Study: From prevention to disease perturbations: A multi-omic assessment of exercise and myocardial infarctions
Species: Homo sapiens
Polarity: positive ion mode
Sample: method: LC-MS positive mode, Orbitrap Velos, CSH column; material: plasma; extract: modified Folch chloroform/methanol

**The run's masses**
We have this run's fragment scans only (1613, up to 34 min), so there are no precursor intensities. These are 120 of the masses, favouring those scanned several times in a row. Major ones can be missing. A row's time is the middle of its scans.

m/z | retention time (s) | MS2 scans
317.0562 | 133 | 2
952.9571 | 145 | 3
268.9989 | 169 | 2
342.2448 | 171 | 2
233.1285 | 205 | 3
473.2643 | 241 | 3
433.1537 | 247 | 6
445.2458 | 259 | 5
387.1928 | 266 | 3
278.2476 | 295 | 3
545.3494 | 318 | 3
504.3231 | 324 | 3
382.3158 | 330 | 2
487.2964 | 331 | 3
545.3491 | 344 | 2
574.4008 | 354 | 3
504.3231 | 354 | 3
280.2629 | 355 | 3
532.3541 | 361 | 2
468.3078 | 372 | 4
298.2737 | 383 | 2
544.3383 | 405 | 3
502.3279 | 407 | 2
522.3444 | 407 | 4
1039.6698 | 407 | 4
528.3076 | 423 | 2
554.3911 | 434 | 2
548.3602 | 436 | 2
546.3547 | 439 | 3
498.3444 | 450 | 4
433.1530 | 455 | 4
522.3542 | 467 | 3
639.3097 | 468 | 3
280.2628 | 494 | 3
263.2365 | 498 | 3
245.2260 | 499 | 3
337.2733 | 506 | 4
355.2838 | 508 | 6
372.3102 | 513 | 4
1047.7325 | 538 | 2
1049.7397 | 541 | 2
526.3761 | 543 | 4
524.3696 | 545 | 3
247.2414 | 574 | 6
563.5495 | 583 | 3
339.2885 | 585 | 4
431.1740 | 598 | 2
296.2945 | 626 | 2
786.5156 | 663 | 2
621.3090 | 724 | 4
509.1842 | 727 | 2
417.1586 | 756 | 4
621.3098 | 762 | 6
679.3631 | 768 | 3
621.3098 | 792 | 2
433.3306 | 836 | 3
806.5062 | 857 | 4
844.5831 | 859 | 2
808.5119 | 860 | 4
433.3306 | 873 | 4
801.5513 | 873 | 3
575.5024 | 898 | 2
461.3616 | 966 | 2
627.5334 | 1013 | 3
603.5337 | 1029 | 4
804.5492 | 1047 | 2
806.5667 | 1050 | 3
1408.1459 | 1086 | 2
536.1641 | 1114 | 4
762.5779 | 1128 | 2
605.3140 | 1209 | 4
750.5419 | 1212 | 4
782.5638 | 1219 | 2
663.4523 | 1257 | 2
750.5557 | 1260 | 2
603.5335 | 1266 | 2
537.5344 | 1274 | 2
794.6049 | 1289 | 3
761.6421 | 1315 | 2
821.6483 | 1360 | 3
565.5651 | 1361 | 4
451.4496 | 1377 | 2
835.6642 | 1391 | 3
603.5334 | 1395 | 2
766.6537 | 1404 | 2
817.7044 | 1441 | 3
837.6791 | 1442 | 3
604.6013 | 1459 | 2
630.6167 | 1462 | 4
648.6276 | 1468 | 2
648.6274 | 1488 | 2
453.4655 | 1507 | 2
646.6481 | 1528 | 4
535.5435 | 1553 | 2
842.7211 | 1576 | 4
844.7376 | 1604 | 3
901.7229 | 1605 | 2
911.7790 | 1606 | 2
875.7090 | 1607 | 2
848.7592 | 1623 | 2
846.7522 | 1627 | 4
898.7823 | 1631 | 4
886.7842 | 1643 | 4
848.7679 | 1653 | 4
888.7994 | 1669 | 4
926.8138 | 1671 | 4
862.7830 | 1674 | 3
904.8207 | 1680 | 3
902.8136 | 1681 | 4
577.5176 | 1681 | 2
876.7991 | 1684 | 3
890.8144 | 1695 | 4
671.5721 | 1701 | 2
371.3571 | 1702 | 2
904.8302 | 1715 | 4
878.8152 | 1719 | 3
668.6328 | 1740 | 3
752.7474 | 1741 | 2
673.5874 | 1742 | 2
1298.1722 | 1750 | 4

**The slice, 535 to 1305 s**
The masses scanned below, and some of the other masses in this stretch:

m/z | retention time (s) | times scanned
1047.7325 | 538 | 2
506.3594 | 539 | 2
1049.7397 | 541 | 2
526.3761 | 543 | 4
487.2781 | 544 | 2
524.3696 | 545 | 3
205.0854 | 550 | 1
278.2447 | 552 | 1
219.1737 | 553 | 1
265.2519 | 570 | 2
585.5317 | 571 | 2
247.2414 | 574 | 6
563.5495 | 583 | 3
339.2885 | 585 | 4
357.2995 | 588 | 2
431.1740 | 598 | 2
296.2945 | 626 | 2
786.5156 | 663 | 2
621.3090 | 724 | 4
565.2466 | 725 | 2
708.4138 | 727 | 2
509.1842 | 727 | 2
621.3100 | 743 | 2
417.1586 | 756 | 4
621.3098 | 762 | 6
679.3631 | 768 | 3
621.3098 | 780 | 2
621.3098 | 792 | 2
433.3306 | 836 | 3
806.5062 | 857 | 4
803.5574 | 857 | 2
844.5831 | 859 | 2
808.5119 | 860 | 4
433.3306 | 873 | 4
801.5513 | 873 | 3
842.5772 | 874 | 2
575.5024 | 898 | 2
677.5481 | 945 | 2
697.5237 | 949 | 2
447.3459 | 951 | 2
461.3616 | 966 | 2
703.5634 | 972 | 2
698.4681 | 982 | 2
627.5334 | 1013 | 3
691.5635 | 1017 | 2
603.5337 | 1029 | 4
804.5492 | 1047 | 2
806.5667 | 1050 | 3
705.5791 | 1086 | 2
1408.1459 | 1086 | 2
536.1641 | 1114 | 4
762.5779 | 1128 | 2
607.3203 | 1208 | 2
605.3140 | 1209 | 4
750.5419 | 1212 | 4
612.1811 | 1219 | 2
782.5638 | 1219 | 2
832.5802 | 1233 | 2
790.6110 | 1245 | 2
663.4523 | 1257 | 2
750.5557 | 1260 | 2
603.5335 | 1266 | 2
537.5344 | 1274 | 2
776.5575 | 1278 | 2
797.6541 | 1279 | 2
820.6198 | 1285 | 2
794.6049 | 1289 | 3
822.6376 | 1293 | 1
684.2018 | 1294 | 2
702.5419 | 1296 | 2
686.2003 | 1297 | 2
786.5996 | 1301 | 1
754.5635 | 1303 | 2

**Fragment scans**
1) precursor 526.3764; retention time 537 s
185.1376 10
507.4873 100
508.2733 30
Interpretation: Composition C26H55NO7P+; not identified further. The selected precursor is its M+2 isotope peak.

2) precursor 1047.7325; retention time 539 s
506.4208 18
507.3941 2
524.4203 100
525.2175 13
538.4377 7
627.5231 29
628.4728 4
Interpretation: Composition C52H109N2O14P2+; not identified further. A better scan would help confirm this. Some main peaks are unassigned, so the spectrum may be mixed.

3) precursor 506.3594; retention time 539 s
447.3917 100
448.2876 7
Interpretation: Tentative composition C26H53NO6P+.

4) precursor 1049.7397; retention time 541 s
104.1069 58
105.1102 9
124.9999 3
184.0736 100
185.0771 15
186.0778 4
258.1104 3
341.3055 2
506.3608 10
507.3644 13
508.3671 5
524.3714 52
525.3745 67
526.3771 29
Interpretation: Tentative composition C52H109N2O14P2+. The selected precursor is its M+2 isotope peak.

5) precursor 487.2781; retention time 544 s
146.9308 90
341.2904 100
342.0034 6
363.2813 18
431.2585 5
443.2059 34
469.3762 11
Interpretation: Tentative composition C23H45NaO7P+. A better scan would help confirm this.

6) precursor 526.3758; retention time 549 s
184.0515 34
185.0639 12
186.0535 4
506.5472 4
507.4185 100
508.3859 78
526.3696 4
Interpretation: Tentative composition C26H55NO7P+. The selected precursor is its M+2 isotope peak.

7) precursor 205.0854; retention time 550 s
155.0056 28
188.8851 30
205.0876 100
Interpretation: Tentative composition C12H13O3+. A better scan would help confirm this.

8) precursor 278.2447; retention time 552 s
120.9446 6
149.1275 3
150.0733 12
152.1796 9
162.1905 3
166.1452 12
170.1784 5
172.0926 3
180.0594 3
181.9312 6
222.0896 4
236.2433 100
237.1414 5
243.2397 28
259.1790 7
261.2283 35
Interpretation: Tentative composition C16H33NNaO+. This ion alone may not settle the call. Some main peaks are unassigned, so the spectrum may be mixed.

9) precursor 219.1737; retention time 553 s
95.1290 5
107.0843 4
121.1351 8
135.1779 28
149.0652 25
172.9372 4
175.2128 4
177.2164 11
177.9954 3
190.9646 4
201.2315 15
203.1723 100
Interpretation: Tentative composition C15H23O+. A better scan would help confirm this. Some main peaks are unassigned, so the spectrum may be mixed.

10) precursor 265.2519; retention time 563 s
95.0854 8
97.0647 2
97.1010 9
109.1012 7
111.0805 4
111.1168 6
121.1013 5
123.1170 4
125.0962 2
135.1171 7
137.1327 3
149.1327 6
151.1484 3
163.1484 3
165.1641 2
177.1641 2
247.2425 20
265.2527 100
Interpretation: Composition C18H33O+; not identified further. Class: Fatty Acyls.
Annotated peaks: 95.0854: C7H11+ | 97.0647: C6H9O+ | 97.1010: C7H13+ | 109.1012: C8H13+ | 111.0805: C7H11O+ | 111.1168: C8H15+ | 121.1013: C9H13+ | 123.1170: C9H15+ | 125.0962: C8H13O+ | 135.1171: C10H15+ | 137.1327: C10H17+ | 149.1327: C11H17+ | 151.1484: C11H19+ | 163.1484: C12H19+ | 165.1641: C12H21+ | 177.1641: C13H21+ (loss of C5H12O) | 247.2425: C18H31+ (loss of H2O) | 265.2527: C18H33O+ (precursor)

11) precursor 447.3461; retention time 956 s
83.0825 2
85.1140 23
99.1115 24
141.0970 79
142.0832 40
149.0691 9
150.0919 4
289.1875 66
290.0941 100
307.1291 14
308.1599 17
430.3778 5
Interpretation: Tentative composition C28H47O4+. A better scan would help confirm this. Some main peaks are unassigned, so the spectrum may be mixed.

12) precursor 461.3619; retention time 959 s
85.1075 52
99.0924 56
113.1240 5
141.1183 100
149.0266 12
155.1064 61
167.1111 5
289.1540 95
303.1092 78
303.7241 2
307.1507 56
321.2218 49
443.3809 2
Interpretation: Composition C29H49O4+; not identified further. A better scan would help confirm this. Some main peaks are unassigned, so the spectrum may be mixed.

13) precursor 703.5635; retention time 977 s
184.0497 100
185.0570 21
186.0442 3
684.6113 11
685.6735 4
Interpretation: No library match. Ranked ion formulas (unconfirmed): C40H80O7P+ 0.13.

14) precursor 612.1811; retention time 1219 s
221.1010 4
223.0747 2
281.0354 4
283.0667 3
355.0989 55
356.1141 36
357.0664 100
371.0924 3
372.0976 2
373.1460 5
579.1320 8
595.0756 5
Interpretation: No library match. Ranked ion formulas (unconfirmed): C29H30N3O12+ 0.16.

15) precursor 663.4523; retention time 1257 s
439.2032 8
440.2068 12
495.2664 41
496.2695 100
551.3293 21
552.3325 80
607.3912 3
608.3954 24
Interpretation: Likely Tris(2,4-di-tert-butylphenyl)phosphate, CC(C)(C)c1ccc(OP(=O)(Oc2ccc(C(C)(C)C)cc2C(C)(C)C)Oc2ccc(C(C)(C)C)cc2C(C)(C)C)c(C(C)(C)C)c1 (C42H63O4P, [M+H]+).

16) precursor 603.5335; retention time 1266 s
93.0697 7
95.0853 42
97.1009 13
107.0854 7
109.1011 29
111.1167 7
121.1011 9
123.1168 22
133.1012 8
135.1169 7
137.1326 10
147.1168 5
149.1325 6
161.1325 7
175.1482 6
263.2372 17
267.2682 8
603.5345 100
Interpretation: Likely formula C39H72O5 ([M+H-H2O]+, ion C39H71O4+).
Annotated peaks: 93.0697: C7H9+ | 95.0853: C7H11+ | 97.1009: C7H13+ | 107.0854: C8H11+ | 109.1011: C8H13+ | 111.1167: C8H15+ | 121.1011: C9H13+ | 123.1168: C9H15+ | 133.1012: C10H13+ | 135.1169: C10H15+ | 137.1326: C10H17+ | 147.1168: C11H15+ | 149.1325: C11H17+ | 161.1325: C12H17+ | 175.1482: C13H19+ | 263.2372: C18H31O+ | 267.2682: C18H35O+ | 603.5345: C39H71O4+ (precursor)

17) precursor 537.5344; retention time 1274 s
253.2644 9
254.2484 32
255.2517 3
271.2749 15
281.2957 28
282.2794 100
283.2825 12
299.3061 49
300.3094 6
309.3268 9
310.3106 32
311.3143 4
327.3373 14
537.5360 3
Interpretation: Composition C34H69N2O2+; not identified further. Class: Fatty Acyls.
Annotated peaks: 253.2644: C16H33N2+ | 254.2484: C16H32NO+ | 271.2749: C16H35N2O+ | 281.2957: C18H37N2+ | 282.2794: C18H36NO+ | 299.3061: C18H39N2O+ | 309.3268: C20H41N2+ | 310.3106: C20H40NO+ | 327.3373: C20H43N2O+ | 537.5360: C34H69N2O2+ (precursor)

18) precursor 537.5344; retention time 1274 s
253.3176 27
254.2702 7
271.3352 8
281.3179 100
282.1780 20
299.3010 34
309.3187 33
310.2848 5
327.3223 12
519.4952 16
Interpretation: Tentative composition C34H69N2O2+. A better scan would help confirm this. Some main peaks are unassigned, so the spectrum may be mixed.

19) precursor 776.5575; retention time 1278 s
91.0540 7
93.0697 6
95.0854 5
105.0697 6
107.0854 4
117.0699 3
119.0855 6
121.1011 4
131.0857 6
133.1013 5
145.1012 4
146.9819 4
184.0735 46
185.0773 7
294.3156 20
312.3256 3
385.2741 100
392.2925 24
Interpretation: Composition C45H79NO7P+; not identified further.
Annotated peaks: 91.0540: C7H7+ | 93.0697: C7H9+ | 95.0854: C7H11+ | 105.0697: C8H9+ | 107.0854: C8H11+ | 119.0855: C9H11+ | 131.0857: C10H11+ | 133.1013: C10H13+ | 145.1012: C11H13+ | 184.0735: C5H15NO4P+ | 294.3156: C20H40N+ | 385.2741: C25H37O3+ | 392.2925: C20H43NO4P+

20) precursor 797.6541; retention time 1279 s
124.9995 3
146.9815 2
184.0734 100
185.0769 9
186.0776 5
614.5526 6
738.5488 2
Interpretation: Lipid SM 41:3;O2 (C46H89N2O6P, [M+H]+); chains and positions are not fixed.
Annotated peaks: 184.0734: C5H15NO4P+

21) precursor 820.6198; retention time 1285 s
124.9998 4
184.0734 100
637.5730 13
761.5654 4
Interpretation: [M+H]+ of PC O-40:6, C48H86NO7P (rule-based lipid annotation). Sum composition; the individual chains are not resolved.
Annotated peaks: 124.9998: C2H6O4P+ | 184.0734: C5H15NO4P+ | 637.5730: C47H73+

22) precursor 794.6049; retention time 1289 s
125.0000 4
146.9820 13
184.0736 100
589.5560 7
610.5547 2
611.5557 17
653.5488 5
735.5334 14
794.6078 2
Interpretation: Likely formula C46H84NO7P ([M+H]+, ion C46H85NO7P+). A better scan would help confirm this.
Annotated peaks: 184.0736: C5H15NO4P+ | 589.5560: C39H73O3+ | 611.5557: C45H71+ | 735.5334: C43H76O7P+ (loss of C3H9N) | 794.6078: C46H85NO7P+ (precursor)

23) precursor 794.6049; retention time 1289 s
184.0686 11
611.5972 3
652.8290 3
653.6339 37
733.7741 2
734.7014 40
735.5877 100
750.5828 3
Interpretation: Tentative composition C44H86NNaO7P+.

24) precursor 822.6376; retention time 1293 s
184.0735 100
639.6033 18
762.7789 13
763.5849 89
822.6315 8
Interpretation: [M+H]+ of PC O-40:5, C48H88NO7P (rule-based lipid annotation).
Annotated peaks: 184.0735: C5H15NO4P+ | 763.5849: C45H82NO6P+• | 822.6315: C48H89NO7P+ (precursor)

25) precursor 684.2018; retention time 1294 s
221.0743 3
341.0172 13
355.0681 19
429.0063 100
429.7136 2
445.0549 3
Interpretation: Reads as siloxane background ion. A better scan would help confirm this.

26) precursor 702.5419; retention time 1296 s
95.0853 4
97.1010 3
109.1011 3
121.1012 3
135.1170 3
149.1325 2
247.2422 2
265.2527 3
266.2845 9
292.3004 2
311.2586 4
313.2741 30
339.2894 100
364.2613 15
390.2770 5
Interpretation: Likely formula C39H76NO7P ([M+H]+, ion C39H77NO7P+). Class: Glycerophospholipids.
Annotated peaks: 266.2845: C18H36N+ | 311.2586: C19H35O3+ | 313.2741: C19H37O3+ | 339.2894: C21H39O3+ | 364.2613: C18H39NO4P+ | 390.2770: C20H41NO4P+

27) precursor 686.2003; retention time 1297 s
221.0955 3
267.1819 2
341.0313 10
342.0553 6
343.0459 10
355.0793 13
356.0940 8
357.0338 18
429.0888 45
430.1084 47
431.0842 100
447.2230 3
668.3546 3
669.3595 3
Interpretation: Reads as siloxane background ion. A better scan would help confirm this.

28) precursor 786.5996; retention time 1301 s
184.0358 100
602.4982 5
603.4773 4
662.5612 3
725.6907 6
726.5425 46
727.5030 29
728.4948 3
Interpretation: Tentative composition C44H85NO8P+. Class: Glycerophospholipids.
Annotated peaks: 184.0358: C8H8O5+• | 603.4773: C34H68O6P+ | 726.5425: C41H77NO7P+ (loss of C3H8O)

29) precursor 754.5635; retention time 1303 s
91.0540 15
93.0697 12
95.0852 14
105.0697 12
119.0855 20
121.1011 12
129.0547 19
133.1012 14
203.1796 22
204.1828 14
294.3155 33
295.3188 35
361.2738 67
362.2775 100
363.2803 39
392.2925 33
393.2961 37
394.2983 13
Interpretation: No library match. No confident formula. Low-mass fragments fit 133.1012 C10H13+, 129.0547 C6H9O3+, 121.1011 C9H13+, 119.0855 C9H11+, 105.0697 C8H9+, 95.0852 C7H11+, 93.0697 C7H9+, 91.0540 C7H7+. Possible markers: 91.0540 (benzyl or tropylium).

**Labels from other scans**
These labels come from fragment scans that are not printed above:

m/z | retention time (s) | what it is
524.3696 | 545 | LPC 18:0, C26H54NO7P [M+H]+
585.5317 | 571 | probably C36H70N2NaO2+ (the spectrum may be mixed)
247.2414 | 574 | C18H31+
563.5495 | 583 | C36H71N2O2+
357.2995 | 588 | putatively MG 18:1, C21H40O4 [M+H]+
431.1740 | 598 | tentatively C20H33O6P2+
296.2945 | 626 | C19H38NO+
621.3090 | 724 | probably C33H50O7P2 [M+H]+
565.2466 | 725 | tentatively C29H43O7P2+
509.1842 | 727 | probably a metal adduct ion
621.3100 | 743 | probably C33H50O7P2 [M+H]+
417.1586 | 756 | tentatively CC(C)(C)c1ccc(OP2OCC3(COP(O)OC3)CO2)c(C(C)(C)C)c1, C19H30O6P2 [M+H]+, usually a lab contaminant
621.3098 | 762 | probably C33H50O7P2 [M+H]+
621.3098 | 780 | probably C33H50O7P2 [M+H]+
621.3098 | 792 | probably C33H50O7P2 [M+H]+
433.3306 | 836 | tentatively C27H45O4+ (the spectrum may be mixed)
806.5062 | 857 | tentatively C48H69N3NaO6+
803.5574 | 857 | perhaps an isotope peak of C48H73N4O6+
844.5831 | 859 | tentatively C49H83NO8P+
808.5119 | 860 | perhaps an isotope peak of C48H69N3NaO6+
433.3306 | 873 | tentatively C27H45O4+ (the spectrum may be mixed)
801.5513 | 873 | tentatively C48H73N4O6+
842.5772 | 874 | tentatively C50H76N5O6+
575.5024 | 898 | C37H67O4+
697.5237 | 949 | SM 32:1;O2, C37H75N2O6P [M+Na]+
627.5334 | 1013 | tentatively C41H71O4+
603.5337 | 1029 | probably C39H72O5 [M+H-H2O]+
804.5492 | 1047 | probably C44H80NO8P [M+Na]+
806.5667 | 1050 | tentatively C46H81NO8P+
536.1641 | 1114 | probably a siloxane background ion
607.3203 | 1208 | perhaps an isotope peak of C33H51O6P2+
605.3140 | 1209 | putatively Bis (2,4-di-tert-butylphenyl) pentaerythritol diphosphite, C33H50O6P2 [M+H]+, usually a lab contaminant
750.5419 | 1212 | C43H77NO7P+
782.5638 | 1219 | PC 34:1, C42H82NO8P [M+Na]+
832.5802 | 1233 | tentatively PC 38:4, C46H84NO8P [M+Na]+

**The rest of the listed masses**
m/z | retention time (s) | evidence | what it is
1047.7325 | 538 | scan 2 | probably C52H109N2O14P2+ (the spectrum may be mixed)
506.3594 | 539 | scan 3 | tentatively C26H53NO6P+
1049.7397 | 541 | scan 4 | perhaps an isotope peak of C52H109N2O14P2+
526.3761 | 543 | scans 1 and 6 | perhaps an isotope peak of C26H55NO7P+
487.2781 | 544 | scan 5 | tentatively C23H45NaO7P+
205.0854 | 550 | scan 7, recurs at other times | tentatively C12H13O3+ (perhaps background, or a peak's tail)
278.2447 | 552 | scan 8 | tentatively C16H33NNaO+ (the spectrum may be mixed)
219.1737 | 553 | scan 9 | tentatively C15H23O+ (the spectrum may be mixed)
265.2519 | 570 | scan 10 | C18H33O+
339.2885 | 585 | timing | probably [M+H-H2O]+ of the molecule that gives 357.2995 (putatively MG 18:1)
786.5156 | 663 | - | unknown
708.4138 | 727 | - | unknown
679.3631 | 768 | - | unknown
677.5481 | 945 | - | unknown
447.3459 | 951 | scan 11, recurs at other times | tentatively C28H47O4+ (the spectrum may be mixed) (perhaps background, or a peak's tail)
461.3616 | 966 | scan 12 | probably C29H49O4+ (the spectrum may be mixed)
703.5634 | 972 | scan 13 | unknown
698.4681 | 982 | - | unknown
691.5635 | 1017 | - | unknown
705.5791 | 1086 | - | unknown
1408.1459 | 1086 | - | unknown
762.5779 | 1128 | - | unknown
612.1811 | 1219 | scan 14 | unknown
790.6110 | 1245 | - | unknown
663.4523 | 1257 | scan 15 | likely Tris(2,4-di-tert-butylphenyl)phosphate, C42H63O4P [M+H]+, usually a lab contaminant
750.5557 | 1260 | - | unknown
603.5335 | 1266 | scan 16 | probably C39H72O5 [M+H-H2O]+
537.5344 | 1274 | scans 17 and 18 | C34H69N2O2+
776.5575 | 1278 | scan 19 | C45H79NO7P+
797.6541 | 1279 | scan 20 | SM 41:3;O2, C46H89N2O6P [M+H]+
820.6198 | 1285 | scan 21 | PC O-40:6, C48H86NO7P [M+H]+
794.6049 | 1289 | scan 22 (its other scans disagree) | probably C46H84NO7P [M+H]+
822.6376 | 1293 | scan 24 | PC O-40:5, C48H88NO7P [M+H]+
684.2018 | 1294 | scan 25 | probably a siloxane background ion
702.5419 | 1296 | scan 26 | probably C39H76NO7P [M+H]+
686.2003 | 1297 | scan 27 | probably a siloxane background ion
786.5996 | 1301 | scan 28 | tentatively C44H85NO8P+
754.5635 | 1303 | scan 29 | unknown

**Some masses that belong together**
- At 588 s, 2 masses probably come from one molecule, putatively MG 18:1 (C21H40O4): 357.2995 [M+H]+ and 339.2885 [M+H-H2O]+.